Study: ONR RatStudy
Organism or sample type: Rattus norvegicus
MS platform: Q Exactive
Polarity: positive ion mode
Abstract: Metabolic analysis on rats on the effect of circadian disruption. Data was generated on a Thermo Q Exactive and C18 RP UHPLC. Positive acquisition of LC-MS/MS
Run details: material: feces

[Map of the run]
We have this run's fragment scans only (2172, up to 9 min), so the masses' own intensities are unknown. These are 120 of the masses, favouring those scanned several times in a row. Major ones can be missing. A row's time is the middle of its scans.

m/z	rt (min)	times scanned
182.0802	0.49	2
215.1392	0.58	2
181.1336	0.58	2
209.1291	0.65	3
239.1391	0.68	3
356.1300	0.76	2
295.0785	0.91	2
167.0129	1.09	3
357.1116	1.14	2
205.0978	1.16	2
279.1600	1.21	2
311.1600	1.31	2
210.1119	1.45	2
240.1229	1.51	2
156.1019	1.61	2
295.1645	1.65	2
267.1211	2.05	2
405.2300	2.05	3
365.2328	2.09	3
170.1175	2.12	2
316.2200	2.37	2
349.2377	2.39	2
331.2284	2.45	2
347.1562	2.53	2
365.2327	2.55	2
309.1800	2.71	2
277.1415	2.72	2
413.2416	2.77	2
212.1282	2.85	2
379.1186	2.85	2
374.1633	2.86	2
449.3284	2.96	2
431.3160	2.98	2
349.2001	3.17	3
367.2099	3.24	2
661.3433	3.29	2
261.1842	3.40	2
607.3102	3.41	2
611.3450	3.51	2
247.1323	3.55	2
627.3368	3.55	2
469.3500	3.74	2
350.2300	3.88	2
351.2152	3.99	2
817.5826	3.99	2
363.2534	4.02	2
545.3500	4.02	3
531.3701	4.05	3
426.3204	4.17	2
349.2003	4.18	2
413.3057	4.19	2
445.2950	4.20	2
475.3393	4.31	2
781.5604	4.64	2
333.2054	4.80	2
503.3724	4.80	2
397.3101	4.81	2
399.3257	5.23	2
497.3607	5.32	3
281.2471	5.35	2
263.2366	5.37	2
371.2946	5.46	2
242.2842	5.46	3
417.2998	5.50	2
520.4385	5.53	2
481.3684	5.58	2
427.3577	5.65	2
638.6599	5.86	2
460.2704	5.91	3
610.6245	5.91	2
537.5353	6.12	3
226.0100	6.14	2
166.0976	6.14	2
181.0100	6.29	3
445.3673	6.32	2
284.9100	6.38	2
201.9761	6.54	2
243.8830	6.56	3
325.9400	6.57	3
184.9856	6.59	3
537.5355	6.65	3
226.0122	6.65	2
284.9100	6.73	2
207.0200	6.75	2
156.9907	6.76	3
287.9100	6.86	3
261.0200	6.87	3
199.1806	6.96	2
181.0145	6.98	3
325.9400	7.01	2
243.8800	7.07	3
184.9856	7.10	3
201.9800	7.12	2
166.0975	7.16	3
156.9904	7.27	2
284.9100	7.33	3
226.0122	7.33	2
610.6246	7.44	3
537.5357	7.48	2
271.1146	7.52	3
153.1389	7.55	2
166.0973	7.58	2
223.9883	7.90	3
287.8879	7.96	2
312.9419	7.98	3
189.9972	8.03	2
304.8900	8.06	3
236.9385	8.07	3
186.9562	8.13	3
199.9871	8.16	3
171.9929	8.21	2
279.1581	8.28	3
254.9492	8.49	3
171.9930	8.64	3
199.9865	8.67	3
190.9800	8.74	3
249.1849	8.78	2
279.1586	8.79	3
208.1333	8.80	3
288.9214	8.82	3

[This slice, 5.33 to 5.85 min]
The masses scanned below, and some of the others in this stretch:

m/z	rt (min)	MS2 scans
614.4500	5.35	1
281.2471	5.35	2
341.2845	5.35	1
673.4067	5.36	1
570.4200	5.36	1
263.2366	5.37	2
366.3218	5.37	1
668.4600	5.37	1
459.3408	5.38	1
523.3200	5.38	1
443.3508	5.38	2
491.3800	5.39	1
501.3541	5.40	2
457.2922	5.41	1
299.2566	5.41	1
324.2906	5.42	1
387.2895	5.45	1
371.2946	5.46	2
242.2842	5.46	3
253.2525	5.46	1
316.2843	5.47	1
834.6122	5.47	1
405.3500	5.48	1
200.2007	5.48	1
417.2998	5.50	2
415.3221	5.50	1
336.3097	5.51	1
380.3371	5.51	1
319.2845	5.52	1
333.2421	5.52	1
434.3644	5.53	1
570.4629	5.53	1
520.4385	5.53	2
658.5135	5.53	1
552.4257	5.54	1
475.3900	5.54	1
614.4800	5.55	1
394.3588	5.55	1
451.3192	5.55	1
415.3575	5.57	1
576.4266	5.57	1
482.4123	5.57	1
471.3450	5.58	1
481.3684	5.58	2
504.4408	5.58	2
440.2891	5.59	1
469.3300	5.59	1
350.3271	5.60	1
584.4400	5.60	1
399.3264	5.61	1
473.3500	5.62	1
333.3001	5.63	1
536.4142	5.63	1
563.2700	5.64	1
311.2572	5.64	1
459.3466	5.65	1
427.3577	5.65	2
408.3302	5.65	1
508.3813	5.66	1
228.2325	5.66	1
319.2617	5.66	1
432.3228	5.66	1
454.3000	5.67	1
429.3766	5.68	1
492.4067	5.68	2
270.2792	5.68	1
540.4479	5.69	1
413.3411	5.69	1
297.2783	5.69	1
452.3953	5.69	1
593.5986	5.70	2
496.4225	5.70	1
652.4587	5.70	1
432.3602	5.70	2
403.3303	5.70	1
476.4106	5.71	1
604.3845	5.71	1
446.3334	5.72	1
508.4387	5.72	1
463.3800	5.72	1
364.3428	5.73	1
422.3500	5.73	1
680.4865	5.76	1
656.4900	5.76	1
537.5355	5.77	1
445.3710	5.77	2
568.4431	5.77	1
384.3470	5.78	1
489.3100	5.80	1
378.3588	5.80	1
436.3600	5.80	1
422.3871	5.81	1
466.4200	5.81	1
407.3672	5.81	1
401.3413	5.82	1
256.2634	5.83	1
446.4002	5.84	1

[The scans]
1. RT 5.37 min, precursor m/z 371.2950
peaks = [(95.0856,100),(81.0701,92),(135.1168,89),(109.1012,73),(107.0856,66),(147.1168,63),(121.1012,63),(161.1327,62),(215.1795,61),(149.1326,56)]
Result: By mass alone: 161.1327 C12H17+, 149.1326 C11H17+, 147.1168 C11H15+, 135.1168 C10H15+, 109.1012 C8H13+, 107.0856 C8H11+, 95.0856 C7H11+, 81.0701 C6H9+.

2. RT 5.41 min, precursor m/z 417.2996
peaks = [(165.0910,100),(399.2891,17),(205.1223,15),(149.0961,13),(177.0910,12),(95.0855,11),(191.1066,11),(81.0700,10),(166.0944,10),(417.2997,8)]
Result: Ion formula C26H41O4+; adduct and structure open. Confidence 1.00. Class: Prenol lipids.
Peaks: 417.2997 precursor; 399.2891 C26H39O3+ (loss of H2O); 205.1223 C13H17O2+; 191.1066 C12H15O2+; 177.0910 C11H13O2+; 165.0910 C10H13O2+; 149.0961 C10H13O+; 95.0855 C7H11+; 81.0700 C6H9+

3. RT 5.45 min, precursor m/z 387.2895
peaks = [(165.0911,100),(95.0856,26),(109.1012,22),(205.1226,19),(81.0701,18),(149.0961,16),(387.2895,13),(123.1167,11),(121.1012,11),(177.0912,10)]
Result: Ion formula C25H39O3+; adduct and structure open. Confidence 0.98.
Peaks: 387.2895 precursor; 205.1226 C13H17O2+; 177.0912 C11H13O2+; 165.0911 C10H13O2+; 149.0961 C10H13O+; 123.1167 C9H15+; 109.1012 C8H13+; 95.0856 C7H11+; 81.0701 C6H9+

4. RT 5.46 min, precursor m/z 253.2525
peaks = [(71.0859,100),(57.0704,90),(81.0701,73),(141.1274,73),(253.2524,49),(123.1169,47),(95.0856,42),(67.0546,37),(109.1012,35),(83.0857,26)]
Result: Ion formula C17H33O+; adduct and structure open. Confidence 1.00.
Peaks: 253.2524 precursor; 141.1274 C9H17O+; 123.1169 C9H15+; 109.1012 C8H13+; 95.0856 C7H11+; 83.0857 C6H11+; 81.0701 C6H9+; 71.0859 C5H11+; 67.0546 C5H7+; 57.0704 C4H9+

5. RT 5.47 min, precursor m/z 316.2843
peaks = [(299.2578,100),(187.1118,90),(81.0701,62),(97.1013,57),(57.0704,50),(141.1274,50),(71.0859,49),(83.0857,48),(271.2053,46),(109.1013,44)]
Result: Likely formula C18H34O3 ([M+NH4]+, ion C18H38NO3+). Confidence 0.98.
Candidates for C18H34O3 [M+NH4]+, with the chance of each: 8% 10-Oxooctadecanoic acid, CCCCCCCCC(=O)CCCCCCCCC(=O)O; 5% 13-oxo-octadecanoic acid, CCCCCC(=O)CCCCCCCCCCCC(=O)O; 4% 9-Oxooctadecanoic acid, CCCCCCCCCC(=O)CCCCCCCC(=O)O; 4% 8-oxo-octadecanoic acid, CCCCCCCCCCC(=O)CCCCCCC(=O)O; 3% 6-keto stearic acid, CCCCCCCCCCCCC(=O)CCCCC(=O)O; 76% other
Peaks: 299.2578 C18H35O3+ (loss of NH3); 141.1274 C9H17O+; 109.1013 C8H13+; 97.1013 C7H13+; 83.0857 C6H11+; 81.0701 C6H9+; 71.0859 C5H11+; 57.0704 C4H9+

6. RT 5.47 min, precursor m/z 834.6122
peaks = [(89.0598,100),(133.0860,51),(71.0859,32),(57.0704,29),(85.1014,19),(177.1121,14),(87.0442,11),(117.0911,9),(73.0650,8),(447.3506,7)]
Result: Likely formula C41H84O15 ([M+NH4]+, ion C41H88NO15+). Confidence 0.83. Class: Organooxygen compounds.
Candidates for C41H84O15 [M+NH4]+, with the chance of each: 28% CCCCCCCCCCCCCOCCOCCOCCOCCOCCOCCOCCOCCOCCOCCOCCOCCOCCOCCO; 6% CC(C)CCCCCCCCCCOCCOCCOCCOCCOCCOCCOCCOCCOCCOCCOCCOCCOCCOCCO; 66% other
Peaks: 177.1121 C8H17O4+; 133.0860 C6H13O3+; 117.0911 C6H13O2+; 89.0598 C4H9O2+; 87.0442 C4H7O2+; 85.1014 C6H13+; 73.0650 C4H9O+; 71.0859 C5H11+; 57.0704 C4H9+

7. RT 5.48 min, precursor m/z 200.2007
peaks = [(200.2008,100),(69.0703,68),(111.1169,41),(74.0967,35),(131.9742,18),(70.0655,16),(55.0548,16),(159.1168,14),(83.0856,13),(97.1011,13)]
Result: Ion formula C12H26NO+; adduct and structure open. Confidence 0.92.
Peaks: 200.2008 precursor; 111.1169 C8H15+ (loss of C4H11NO); 97.1011 C7H13+; 83.0856 C6H11+; 74.0967 C4H12N+; 70.0655 C4H8N+; 69.0703 C5H9+; 55.0548 C4H7+

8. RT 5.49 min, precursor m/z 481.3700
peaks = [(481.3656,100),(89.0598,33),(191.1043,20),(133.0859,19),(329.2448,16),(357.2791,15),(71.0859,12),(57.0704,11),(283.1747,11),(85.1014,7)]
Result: By mass alone: 89.0598 C4H9O2+, 85.1014 C6H13+, 71.0859 C5H11+, 57.0704 C4H9+. Possible markers: 89.0598 (polyethylene glycol unit).

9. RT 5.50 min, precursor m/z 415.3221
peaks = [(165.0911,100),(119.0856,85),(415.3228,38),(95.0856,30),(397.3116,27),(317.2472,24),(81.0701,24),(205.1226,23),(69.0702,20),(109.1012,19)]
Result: Ion formula C27H43O3+; adduct and structure open. This scan alone may not settle the call. Confidence 0.94.
Peaks: 415.3228 precursor; 397.3116 C27H41O2+ (loss of H2O); 317.2472 C21H33O2+ (loss of C6H10O); 205.1226 C13H17O2+; 165.0911 C10H13O2+; 119.0856 C9H11+; 109.1012 C8H13+; 95.0856 C7H11+; 81.0701 C6H9+; 69.0702 C5H9+

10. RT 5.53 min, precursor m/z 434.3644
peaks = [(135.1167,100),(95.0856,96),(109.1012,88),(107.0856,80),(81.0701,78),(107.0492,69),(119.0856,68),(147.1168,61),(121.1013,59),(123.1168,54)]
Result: Ion formula C27H48NO3+; adduct and structure open. Confidence 1.00.
Peaks: 147.1168 C11H15+; 135.1167 C10H15+; 123.1168 C9H15+; 119.0856 C9H11+; 109.1012 C8H13+; 107.0856 C8H11+; 107.0492 C7H7O+; 95.0856 C7H11+; 81.0701 C6H9+

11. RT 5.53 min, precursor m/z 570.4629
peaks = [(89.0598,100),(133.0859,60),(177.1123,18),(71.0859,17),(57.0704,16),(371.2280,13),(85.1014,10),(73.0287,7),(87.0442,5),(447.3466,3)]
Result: Likely formula C29H60O9 ([M+NH4]+, ion C29H64NO9+). Confidence 0.94. Class: Organooxygen compounds.
Candidates for C29H60O9 [M+NH4]+, with the chance of each: 26% CCCCCCCCCCCC(C)OCCOCCOCCOCCOCCOCCOCCOCCO; 14% CCCCCCCCCCCCCOCCOCCOCCOCCOCCOCCOCCOCCO; 4% CCCCCCCCCCC(CC)OCCOCCOCCOCCOCCOCCOCCOCCO (in silico); 3% CCCCCCC(CCCCCC)OCCOCCOCCOCCOCCOCCOCCOCCO (in silico); 53% other
Peaks: 371.2280 C16H35O9+; 177.1123 C8H17O4+; 133.0859 C6H13O3+; 89.0598 C4H9O2+; 87.0442 C4H7O2+; 85.1014 C6H13+; 73.0287 C3H5O2+; 71.0859 C5H11+; 57.0704 C4H9+

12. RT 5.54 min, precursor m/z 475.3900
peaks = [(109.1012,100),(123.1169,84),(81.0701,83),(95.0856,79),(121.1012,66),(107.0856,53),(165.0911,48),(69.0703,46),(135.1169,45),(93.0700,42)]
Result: Ion formula C29H51N2O3+; adduct and structure open. This ion alone may not settle the call. Confidence 0.91.
Peaks: 165.0911 C10H13O2+; 135.1169 C10H15+; 123.1169 C9H15+; 109.1012 C8H13+; 107.0856 C8H11+; 95.0856 C7H11+; 93.0700 C7H9+; 81.0701 C6H9+; 69.0703 C5H9+

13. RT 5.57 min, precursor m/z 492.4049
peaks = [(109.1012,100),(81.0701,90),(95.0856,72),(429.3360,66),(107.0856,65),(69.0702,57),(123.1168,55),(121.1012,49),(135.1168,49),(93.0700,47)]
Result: Likely formula C30H50O4 ([M+NH4]+, ion C30H54NO4+). Confidence 0.92. Class: Prenol lipids.
Peaks: 429.3360 C28H45O3+; 135.1168 C10H15+; 123.1168 C9H15+; 109.1012 C8H13+; 107.0856 C8H11+; 95.0856 C7H11+; 93.0700 C7H9+; 81.0701 C6H9+; 69.0702 C5H9+

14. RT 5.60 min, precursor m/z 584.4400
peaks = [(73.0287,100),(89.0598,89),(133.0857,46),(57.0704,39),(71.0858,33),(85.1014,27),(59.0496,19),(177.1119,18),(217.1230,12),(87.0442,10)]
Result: Likely formula C29H58O10 ([M+NH4]+, ion C29H62NO10+). Confidence 0.94. Class: Carboxylic acids and derivatives.
Candidates for C29H58O10 [M+NH4]+, with the chance of each: 7% CCCCCCCCCCCC1OCC(COCCOCCOCCOCCOCCOCCOCCO)O1; 6% CCCCCCCCCCCCOCCOCCOCCOCCOCCOCCOCCOCCOC=O (in silico); 4% CCCCCCCCCCOCCOCCOCCOCCOCCOCCOCCOCCC(=O)OCC; 83% other
Peaks: 217.1230 C14H17O2+; 177.1119 C8H17O4+; 133.0857 C6H13O3+; 89.0598 C4H9O2+; 87.0442 C4H7O2+; 85.1014 C6H13+; 73.0287 C3H5O2+; 71.0858 C5H11+; 59.0496 C3H7O+; 57.0704 C4H9+

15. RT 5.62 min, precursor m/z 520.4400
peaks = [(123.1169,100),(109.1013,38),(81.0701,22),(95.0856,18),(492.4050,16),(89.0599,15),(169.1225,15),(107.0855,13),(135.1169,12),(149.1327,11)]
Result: Likely formula C32H54O4 ([M+NH4]+, ion C32H58NO4+). Confidence 0.74.
Peaks: 492.4050 C30H54NO4+ (loss of C2H4); 169.1225 C10H17O2+; 149.1327 C11H17+; 135.1169 C10H15+; 123.1169 C9H15+; 109.1013 C8H13+; 107.0855 C8H11+; 95.0856 C7H11+; 81.0701 C6H9+

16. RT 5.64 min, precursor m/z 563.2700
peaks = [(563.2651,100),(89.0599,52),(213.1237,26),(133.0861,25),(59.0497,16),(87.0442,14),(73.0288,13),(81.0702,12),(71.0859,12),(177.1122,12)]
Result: By mass alone: 89.0599 C4H9O2+, 87.0442 C4H7O2+, 81.0702 C6H9+, 73.0288 C3H5O2+, 71.0859 C5H11+, 59.0497 C3H7O+. Possible markers: 89.0599 (polyethylene glycol unit).

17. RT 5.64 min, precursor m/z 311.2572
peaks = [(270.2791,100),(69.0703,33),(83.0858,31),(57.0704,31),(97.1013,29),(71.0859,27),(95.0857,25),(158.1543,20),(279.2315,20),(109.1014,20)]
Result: Ion formula C19H35O3+; adduct and structure open. Confidence 1.00.
Peaks: 279.2315 C18H31O2+ (loss of CH4O); 109.1014 C8H13+; 97.1013 C7H13+; 95.0857 C7H11+; 83.0858 C6H11+; 71.0859 C5H11+; 69.0703 C5H9+; 57.0704 C4H9+

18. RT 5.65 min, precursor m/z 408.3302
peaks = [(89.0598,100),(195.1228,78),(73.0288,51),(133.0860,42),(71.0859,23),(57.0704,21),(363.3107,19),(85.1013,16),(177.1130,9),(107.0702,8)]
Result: [M+NH4]+ of C21H42O6; a weak lead is 2-[2-[2-(2-dodecoxyethoxy)ethoxy]ethoxy]ethyl formate, CCCCCCCCCCCCOCCOCCOCCOCCOC=O or something close to it. Confidence 0.69. Class: Carboxylic acids and derivatives.
Peaks: 363.3107 C20H43O5+ (loss of CH3NO); 195.1228 C8H19O5+; 107.0702 C4H11O3+; 85.1013 C6H13+; 73.0288 C3H5O2+; 71.0859 C5H11+; 57.0704 C4H9+

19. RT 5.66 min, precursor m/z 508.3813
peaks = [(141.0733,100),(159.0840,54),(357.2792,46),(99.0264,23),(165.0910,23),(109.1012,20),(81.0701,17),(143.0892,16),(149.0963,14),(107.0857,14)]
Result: By mass alone: 109.1012 C8H13+, 107.0857 C8H11+, 81.0701 C6H9+. Ranked ion formulas (unconfirmed): C30H54NO3S+, score 0.25.

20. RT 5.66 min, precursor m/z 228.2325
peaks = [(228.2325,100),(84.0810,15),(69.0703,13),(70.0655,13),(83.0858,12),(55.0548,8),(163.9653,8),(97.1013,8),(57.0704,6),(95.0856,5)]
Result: Ion formula C14H30NO+; adduct and structure open. Confidence 1.00.
Peaks: 228.2325 precursor; 97.1013 C7H13+; 95.0856 C7H11+; 84.0810 C5H10N+; 83.0858 C6H11+; 70.0655 C4H8N+; 69.0703 C5H9+; 57.0704 C4H9+; 55.0548 C4H7+

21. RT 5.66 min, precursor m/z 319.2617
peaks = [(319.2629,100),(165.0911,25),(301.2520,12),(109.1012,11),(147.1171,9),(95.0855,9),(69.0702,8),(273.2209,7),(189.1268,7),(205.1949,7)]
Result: Ion formula C21H35O2+; adduct and structure open. Confidence 0.95.
Peaks: 319.2629 precursor; 301.2520 C21H33O+ (loss of H2O); 273.2209 C19H29O+ (loss of C2H6O); 205.1949 C15H25+; 189.1268 C13H17O+; 165.0911 C10H13O2+; 147.1171 C11H15+; 109.1012 C8H13+; 95.0855 C7H11+; 69.0702 C5H9+

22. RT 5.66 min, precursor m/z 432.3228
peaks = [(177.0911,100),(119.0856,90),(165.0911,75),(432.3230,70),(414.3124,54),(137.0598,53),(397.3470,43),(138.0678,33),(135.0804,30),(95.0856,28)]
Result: Mass differences fit H2O to 414.3124. Ranked ion formulas (unconfirmed): C25H42N3O3+, score 0.87. The first would be C25H41N3O3 as [M+H]+. Under C25H42N3O3+: assigned ions: 414.3124 C25H40N3O2+, 177.0911 C11H13O2+, 165.0911 C10H13O2+, 137.0598 C8H9O2+, 135.0804 C9H11O+, 119.0856 C9H11+, 95.0856 C7H11+.

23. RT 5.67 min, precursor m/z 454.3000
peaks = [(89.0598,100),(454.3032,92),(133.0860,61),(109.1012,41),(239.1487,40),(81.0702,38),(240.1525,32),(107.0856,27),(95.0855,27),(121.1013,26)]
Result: By mass alone: 109.1012 C8H13+, 107.0856 C8H11+, 95.0855 C7H11+, 89.0598 C4H9O2+, 81.0702 C6H9+. Possible markers: 89.0598 (polyethylene glycol unit). Ranked ion formulas (unconfirmed): C21H44NO9+, score 0.39.

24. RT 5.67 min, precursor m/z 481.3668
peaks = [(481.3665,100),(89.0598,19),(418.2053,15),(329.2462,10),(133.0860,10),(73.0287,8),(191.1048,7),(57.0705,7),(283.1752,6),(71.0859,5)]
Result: Likely formula C30H50O3 ([M+Na]+, ion C30H50NaO3+). This scan alone may not settle the call. Confidence 0.72.
Peaks: 481.3665 precursor; 191.1048 C10H16NaO2+; 73.0287 C3H5O2+; 71.0859 C5H11+; 57.0705 C4H9+

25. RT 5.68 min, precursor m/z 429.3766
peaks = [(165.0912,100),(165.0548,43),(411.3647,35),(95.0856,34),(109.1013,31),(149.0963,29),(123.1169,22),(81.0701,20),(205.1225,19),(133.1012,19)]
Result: Mass differences fit H2O to 411.3647. By mass alone: 133.1012 C10H13+, 123.1169 C9H15+, 109.1013 C8H13+, 95.0856 C7H11+, 81.0701 C6H9+.

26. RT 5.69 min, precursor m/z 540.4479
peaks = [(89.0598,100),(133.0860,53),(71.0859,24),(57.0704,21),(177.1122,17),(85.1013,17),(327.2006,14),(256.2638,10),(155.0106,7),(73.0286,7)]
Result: Likely formula C28H58O8 ([M+NH4]+, ion C28H62NO8+). Confidence 0.96. Class: Organooxygen compounds.
Candidates for C28H58O8 [M+NH4]+, with the chance of each: 48% CCCCCCCCCCCCCCOCCOCCOCCOCCOCCOCCOCCO; 52% other
Peaks: 327.2006 C14H31O8+; 256.2638 C16H34NO+; 85.1013 C6H13+; 73.0286 C3H5O2+; 71.0859 C5H11+; 57.0704 C4H9+

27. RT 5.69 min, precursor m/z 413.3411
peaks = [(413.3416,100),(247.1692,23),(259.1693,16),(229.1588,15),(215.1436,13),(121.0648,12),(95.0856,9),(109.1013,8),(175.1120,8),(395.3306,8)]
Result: Best ion formula, uncertain: C28H45O2+. Confidence 0.88.
Peaks: 413.3416 precursor; 395.3306 C28H43O+ (loss of H2O); 259.1693 C17H23O2+; 247.1692 C16H23O2+; 229.1588 C16H21O+; 215.1436 C15H19O+; 175.1120 C12H15O+; 121.0648 C8H9O+; 109.1013 C8H13+; 95.0856 C7H11+

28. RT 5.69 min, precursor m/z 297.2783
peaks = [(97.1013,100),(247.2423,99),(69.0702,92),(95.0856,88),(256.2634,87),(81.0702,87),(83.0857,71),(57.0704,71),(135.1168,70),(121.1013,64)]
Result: Tentatively the lipid FA 18:1 methyl ester (C19H36O2, [M+H]+). Confidence 0.64.
Peaks: 247.2423 C18H31+; 135.1168 C10H15+; 97.1013 C7H13+; 95.0856 C7H11+; 83.0857 C6H11+; 81.0702 C6H9+; 69.0702 C5H9+; 57.0704 C4H9+

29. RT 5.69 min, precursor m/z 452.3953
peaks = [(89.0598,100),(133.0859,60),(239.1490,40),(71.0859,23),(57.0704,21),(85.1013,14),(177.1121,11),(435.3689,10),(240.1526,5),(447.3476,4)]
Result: [M+NH4]+ of C24H50O6; a weak lead is CCCCCCCCCCCCCCOCCOCCOCCOCCOCCO or something close to it. Confidence 0.55. Class: Organooxygen compounds.
Peaks: 435.3689 C24H51O6+ (loss of NH3); 239.1490 C10H23O6+; 85.1013 C6H13+; 71.0859 C5H11+; 57.0704 C4H9+

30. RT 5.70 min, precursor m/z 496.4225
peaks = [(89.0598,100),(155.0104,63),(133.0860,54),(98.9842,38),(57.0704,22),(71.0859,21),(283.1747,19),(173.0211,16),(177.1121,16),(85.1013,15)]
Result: [M+NH4]+ of C26H54O7; a weak lead is 3,6,9,12,15,18-Hexaoxadotriacontan-1-ol, CCCCCCCCCCCCCCOCCOCCOCCOCCOCCOCCO or something close to it. Confidence 0.54. Class: Organooxygen compounds.
Peaks: 283.1747 C12H27O7+; 85.1013 C6H13+; 71.0859 C5H11+; 57.0704 C4H9+

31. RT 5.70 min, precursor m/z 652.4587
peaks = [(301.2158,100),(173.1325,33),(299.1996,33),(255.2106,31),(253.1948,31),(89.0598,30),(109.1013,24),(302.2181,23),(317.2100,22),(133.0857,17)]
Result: Likely formula C40H58O6 ([M+NH4]+, ion C40H62NO6+). Confidence 0.95.
Peaks: 317.2100 C20H29O3+; 301.2158 C20H29O2+; 299.1996 C20H27O2+; 255.2106 C19H27+; 253.1948 C19H25+; 173.1325 C13H17+; 109.1013 C8H13+

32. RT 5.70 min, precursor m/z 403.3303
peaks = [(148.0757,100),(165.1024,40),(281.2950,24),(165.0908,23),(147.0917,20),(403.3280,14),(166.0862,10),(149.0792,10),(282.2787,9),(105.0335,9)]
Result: Likely formula C25H42N2O2 ([M+H]+, ion C25H43N2O2+). Confidence 0.77.
Peaks: 403.3280 precursor; 282.2787 C18H36NO+; 281.2950 C18H37N2+; 166.0862 C9H12NO2+; 165.1024 C9H13N2O+; 165.0908 C10H13O2+; 148.0757 C9H10NO+; 147.0917 C9H11N2+; 105.0335 C7H5O+

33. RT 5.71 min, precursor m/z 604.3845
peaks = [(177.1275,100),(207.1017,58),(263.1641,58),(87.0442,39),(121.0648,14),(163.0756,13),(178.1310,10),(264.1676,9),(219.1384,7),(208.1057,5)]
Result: Likely Cc1cc(CCC(=O)OCCOCCOCCOC(=O)CCc2cc(C)c(O)c(C(C)(C)C)c2)cc(C(C)(C)C)c1O (C34H50O8, [M+NH4]+). Confidence 0.85.
Candidates for C34H50O8 [M+NH4]+, with the chance of each: 85% Cc1cc(CCC(=O)OCCOCCOCCOC(=O)CCc2cc(C)c(O)c(C(C)(C)C)c2)cc(C(C)(C)C)c1O; 15% other
Peaks: 263.1641 C16H23O3+ (piece *CCOC(=O)CCc1cc(C)c(O)c(C(C)(C)C)c1); 219.1384 C14H19O2+ (piece *C(=O)CCc1cc(C)c(O)c(C(C)(C)C)c1); 207.1017 C12H15O3+; 177.1275 C12H17O+ (piece *Cc1cc(C)c(O)c(C(C)(C)C)c1); 163.0756 C10H11O2+; 121.0648 C8H9O+; 87.0442 C4H7O2+

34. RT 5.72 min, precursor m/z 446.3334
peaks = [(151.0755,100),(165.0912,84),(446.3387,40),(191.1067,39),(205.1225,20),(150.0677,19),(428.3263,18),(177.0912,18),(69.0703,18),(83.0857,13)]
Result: By mass alone: 83.0857 C6H11+, 69.0703 C5H9+.

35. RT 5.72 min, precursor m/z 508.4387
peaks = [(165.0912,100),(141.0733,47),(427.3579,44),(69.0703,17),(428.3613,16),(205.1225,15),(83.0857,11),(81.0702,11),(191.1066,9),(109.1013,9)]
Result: Best ion formula, uncertain: C31H58NO4+. This scan alone may not settle the call. Confidence 0.83.
Peaks: 427.3579 C29H47O2+; 205.1225 C13H17O2+; 191.1066 C12H15O2+; 165.0912 C10H13O2+; 109.1013 C8H13+; 83.0857 C6H11+; 81.0702 C6H9+; 69.0703 C5H9+

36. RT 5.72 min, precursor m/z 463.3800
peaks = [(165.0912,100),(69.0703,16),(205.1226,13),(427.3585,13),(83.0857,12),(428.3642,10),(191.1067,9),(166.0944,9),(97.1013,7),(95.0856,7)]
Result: Likely formula C29H50O4 ([M+H]+, ion C29H51O4+). Confidence 0.81. Class: Prenol lipids. This scan alone may not settle the call.
Candidates for C29H50O4 [M+H]+, with the chance of each: 14% Cc1c(C)c2c(c(C)c1O)CCC(C)(CCCC(C)CCCC(C)(O)CCCC(C)(C)O)O2; 4% Cc1c(C)c2c(c(C)c1O)CCC(C)(CCCC(C)CC(O)CC(C)CCCC(C)(C)O)O2; 4% CC1=C(C)C(=O)C(CCC(C)(O)CCCC(C)CCCC(C)CCCC(C)CO)=C(C)C1=O; 78% other
Peaks: 428.3642 C29H48O2+•; 427.3585 C29H47O2+ (loss of 2 H2O); 205.1226 C13H17O2+; 191.1067 C12H15O2+; 165.0912 C10H13O2+; 97.1013 C7H13+; 95.0856 C7H11+; 83.0857 C6H11+; 69.0703 C5H9+

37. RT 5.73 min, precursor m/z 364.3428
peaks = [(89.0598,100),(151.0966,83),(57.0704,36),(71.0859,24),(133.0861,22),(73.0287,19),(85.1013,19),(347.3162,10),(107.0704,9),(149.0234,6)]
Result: Likely 2-[2-(2-tetradecoxyethoxy)ethoxy]ethanol, CCCCCCCCCCCCCCOCCOCCOCCO or a close isomer (C20H42O4, [M+NH4]+). Confidence 0.70. Class: Organooxygen compounds.
Peaks: 347.3162 C20H43O4+ (loss of NH3); 151.0966 C6H15O4+; 107.0704 C4H11O3+; 85.1013 C6H13+; 73.0287 C3H5O2+; 71.0859 C5H11+; 57.0704 C4H9+

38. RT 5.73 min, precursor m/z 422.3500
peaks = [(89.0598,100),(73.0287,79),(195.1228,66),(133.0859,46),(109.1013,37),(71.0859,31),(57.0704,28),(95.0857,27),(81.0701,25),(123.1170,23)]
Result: Likely formula C22H44O6 ([M+NH4]+, ion C22H48NO6+). Confidence 0.86. Class: Carboxylic acids and derivatives.
Candidates for C22H44O6 [M+NH4]+, with the chance of each: 20% CCCCCCCCCCCCCOCCOCCOCCOCCOC=O (in silico); 80% other
Peaks: 195.1228 C8H19O5+; 123.1170 C9H15+; 109.1013 C8H13+; 95.0857 C7H11+; 81.0701 C6H9+; 73.0287 C3H5O2+; 71.0859 C5H11+; 57.0704 C4H9+

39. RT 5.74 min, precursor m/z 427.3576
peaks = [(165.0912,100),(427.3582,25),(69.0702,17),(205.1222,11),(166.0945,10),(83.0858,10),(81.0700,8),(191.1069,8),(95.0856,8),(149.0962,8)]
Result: Comes out with scan 36, and the two masses fit one molecule, C29H50O4, as [M+H]+ there and [M+H-2H2O]+ here. The ion is then C29H47O2+.
Candidates for C29H46O2 [M+H]+, with the chance of each: 49% CC(C)=CCCC(C)=CCCC(C)CCCC1(C)CCc2c(C)c(O)c(C)c(C)c2O1; 51% other
Peaks: 427.3582 precursor; 205.1222 C13H17O2+; 191.1069 C12H15O2+; 165.0912 C10H13O2+; 149.0962 C10H13O+; 95.0856 C7H11+; 83.0858 C6H11+; 81.0700 C6H9+; 69.0702 C5H9+

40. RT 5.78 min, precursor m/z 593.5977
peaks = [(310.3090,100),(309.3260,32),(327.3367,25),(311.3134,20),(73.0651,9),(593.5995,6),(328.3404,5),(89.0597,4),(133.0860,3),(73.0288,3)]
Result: Likely CCCCCCCCCCCCCCCCCC(=O)NCCNC(=O)CCCCCCCCCCCCCCCCC or a close isomer (C38H76N2O2, [M+H]+). Confidence 0.75. Class: Fatty Acyls.
Peaks: 593.5995 precursor; 327.3367 C20H43N2O+; 310.3090 C20H40NO+; 309.3260 C20H41N2+; 73.0651 C4H9O+

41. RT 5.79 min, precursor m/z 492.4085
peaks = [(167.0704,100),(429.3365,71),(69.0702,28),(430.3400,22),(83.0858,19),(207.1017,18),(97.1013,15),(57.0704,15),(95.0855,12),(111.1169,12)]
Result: Likely formula C30H50O4 ([M+NH4]+, ion C30H54NO4+). Confidence 0.74.
Peaks: 429.3365 C28H45O3+; 207.1017 C12H15O3+; 167.0704 C9H11O3+; 111.1169 C8H15+; 97.1013 C7H13+; 95.0855 C7H11+; 83.0858 C6H11+; 69.0702 C5H9+; 57.0704 C4H9+

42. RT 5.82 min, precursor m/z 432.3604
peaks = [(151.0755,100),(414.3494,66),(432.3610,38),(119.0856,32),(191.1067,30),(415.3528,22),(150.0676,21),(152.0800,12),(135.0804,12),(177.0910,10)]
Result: Mass differences fit H2O to 414.3494. By mass alone: 119.0856 C9H11+. Ranked ion formulas (unconfirmed): C26H46N3O2+, score 0.42.

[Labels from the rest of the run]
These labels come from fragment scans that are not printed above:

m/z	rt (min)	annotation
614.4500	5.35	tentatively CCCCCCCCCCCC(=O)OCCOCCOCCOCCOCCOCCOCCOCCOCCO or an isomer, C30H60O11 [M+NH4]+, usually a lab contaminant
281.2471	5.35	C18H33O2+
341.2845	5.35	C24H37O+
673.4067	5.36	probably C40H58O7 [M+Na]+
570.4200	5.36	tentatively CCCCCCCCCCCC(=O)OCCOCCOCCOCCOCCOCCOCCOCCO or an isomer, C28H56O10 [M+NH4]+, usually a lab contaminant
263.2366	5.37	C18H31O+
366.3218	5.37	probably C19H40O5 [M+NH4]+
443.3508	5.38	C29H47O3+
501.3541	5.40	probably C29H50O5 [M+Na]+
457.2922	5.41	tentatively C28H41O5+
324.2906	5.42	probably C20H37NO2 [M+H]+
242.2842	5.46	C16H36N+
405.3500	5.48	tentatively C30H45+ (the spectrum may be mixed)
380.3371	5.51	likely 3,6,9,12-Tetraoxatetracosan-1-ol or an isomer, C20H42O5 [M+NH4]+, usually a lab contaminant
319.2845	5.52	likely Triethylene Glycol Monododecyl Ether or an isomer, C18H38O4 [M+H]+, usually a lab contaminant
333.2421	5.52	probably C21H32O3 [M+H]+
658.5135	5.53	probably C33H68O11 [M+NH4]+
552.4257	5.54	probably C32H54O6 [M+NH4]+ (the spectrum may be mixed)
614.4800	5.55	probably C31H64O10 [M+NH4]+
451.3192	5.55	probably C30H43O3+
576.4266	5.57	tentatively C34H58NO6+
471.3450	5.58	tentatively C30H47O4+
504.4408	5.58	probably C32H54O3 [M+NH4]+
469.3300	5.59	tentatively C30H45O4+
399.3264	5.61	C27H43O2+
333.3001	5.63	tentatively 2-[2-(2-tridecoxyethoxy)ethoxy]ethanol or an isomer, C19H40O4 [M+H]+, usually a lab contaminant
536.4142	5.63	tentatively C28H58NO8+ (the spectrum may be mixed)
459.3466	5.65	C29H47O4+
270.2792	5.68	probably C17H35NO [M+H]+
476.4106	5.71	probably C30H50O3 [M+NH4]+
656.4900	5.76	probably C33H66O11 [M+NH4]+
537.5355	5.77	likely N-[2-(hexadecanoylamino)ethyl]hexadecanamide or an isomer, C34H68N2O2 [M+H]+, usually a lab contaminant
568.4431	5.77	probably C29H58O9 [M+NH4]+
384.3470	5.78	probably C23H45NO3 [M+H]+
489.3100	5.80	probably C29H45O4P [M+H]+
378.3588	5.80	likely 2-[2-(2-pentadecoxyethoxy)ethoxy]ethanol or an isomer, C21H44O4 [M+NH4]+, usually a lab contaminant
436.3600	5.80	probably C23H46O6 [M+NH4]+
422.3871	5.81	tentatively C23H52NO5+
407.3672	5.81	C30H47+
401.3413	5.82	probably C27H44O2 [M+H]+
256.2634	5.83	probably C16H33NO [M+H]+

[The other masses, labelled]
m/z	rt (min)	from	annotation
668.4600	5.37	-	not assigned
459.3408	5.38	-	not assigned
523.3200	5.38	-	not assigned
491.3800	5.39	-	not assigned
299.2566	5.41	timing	probably [M+H]+ of the molecule that gives 316.2843 (C18H34O3)
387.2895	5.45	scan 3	C25H39O3+
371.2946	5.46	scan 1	not assigned
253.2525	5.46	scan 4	C17H33O+
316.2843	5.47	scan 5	probably C18H34O3 [M+NH4]+
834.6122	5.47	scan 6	probably C41H84O15 [M+NH4]+
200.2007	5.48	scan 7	C12H26NO+
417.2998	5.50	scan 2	C26H41O4+
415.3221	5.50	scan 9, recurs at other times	probably C27H43O3+ (perhaps background, or a peak's tail)
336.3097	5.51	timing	probably [M+NH4]+ of the molecule that gives 319.2845 (likely Triethylene Glycol Monododecyl Ether or an isomer), usually a lab contaminant
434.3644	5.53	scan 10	C27H48NO3+
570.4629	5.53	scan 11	probably C29H60O9 [M+NH4]+
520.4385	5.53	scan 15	probably C32H54O4 [M+NH4]+
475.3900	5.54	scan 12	probably C29H51N2O3+
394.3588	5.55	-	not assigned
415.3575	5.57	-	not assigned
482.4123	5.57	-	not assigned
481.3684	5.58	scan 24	probably C30H50O3 [M+Na]+
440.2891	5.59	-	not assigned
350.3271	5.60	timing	probably [M+NH4]+ of the molecule that gives 333.3001 (tentatively 2-[2-(2-tridecoxyethoxy)ethoxy]ethanol or an isomer), usually a lab contaminant
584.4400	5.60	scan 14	probably C29H58O10 [M+NH4]+
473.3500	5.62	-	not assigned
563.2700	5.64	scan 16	not assigned
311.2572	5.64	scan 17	C19H35O3+
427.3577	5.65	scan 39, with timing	probably [M+H-2H2O]+ of the molecule that gives 463.3800 (C29H50O4)
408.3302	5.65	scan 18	tentatively 2-[2-[2-(2-dodecoxyethoxy)ethoxy]ethoxy]ethyl formate or an isomer, C21H42O6 [M+NH4]+, usually a lab contaminant
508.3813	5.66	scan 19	not assigned
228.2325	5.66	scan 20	C14H30NO+
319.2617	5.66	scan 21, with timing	C21H35O2+, though it may just be [M+Na]+ of the molecule that gives 297.2783 (tentatively FA 18:1 methyl ester)
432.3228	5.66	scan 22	not assigned
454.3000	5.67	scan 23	not assigned
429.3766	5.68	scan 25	not assigned
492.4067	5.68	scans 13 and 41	probably C30H50O4 [M+NH4]+
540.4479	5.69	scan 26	probably C28H58O8 [M+NH4]+
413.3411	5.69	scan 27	tentatively C28H45O2+
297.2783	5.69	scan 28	tentatively FA 18:1 methyl ester, C19H36O2 [M+H]+
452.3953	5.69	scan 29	tentatively CCCCCCCCCCCCCCOCCOCCOCCOCCOCCO or an isomer, C24H50O6 [M+NH4]+, usually a lab contaminant
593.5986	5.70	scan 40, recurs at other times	likely CCCCCCCCCCCCCCCCCC(=O)NCCNC(=O)CCCCCCCCCCCCCCCCC or an isomer, C38H76N2O2 [M+H]+, usually a lab contaminant (perhaps background, or a peak's tail)
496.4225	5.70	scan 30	tentatively 3,6,9,12,15,18-Hexaoxadotriacontan-1-ol or an isomer, C26H54O7 [M+NH4]+, usually a lab contaminant
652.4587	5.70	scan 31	probably C40H58O6 [M+NH4]+
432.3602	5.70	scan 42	not assigned
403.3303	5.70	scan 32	probably C25H42N2O2 [M+H]+
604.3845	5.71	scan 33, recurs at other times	likely Cc1cc(CCC(=O)OCCOCCOCCOC(=O)CCc2cc(C)c(O)c(C(C)(C)C)c2)cc(C(C)(C)C)c1O, C34H50O8 [M+NH4]+, usually a lab contaminant (perhaps background, or a peak's tail)
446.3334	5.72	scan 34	not assigned
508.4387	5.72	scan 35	tentatively C31H58NO4+
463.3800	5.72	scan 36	probably C29H50O4 [M+H]+
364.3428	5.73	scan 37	likely 2-[2-(2-tetradecoxyethoxy)ethoxy]ethanol or an isomer, C20H42O4 [M+NH4]+, usually a lab contaminant
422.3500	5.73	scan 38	probably C22H44O6 [M+NH4]+
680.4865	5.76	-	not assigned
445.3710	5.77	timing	probably [M+H-H2O]+ of the molecule that gives 463.3800 (C29H50O4)
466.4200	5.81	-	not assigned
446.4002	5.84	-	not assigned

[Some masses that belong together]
- At 5.47 min, 2 masses probably come from one molecule, C18H34O3: 316.2843 [M+NH4]+ and 299.2566 [M+H]+.
- At 5.52 min, 2 masses probably come from one molecule, likely Triethylene Glycol Monododecyl Ether or an isomer (C18H38O4), usually a lab contaminant: 319.2845 [M+H]+ and 336.3097 [M+NH4]+.
- At 5.63 min, 2 masses probably come from one molecule, tentatively 2-[2-(2-tridecoxyethoxy)ethoxy]ethanol or an isomer (C19H40O4), usually a lab contaminant: 333.3001 [M+H]+ and 350.3271 [M+NH4]+.
- At 5.72 min, 3 masses probably come from one molecule, C29H50O4: 463.3800 [M+H]+, 445.3710 [M+H-H2O]+ and 427.3577 [M+H-2H2O]+.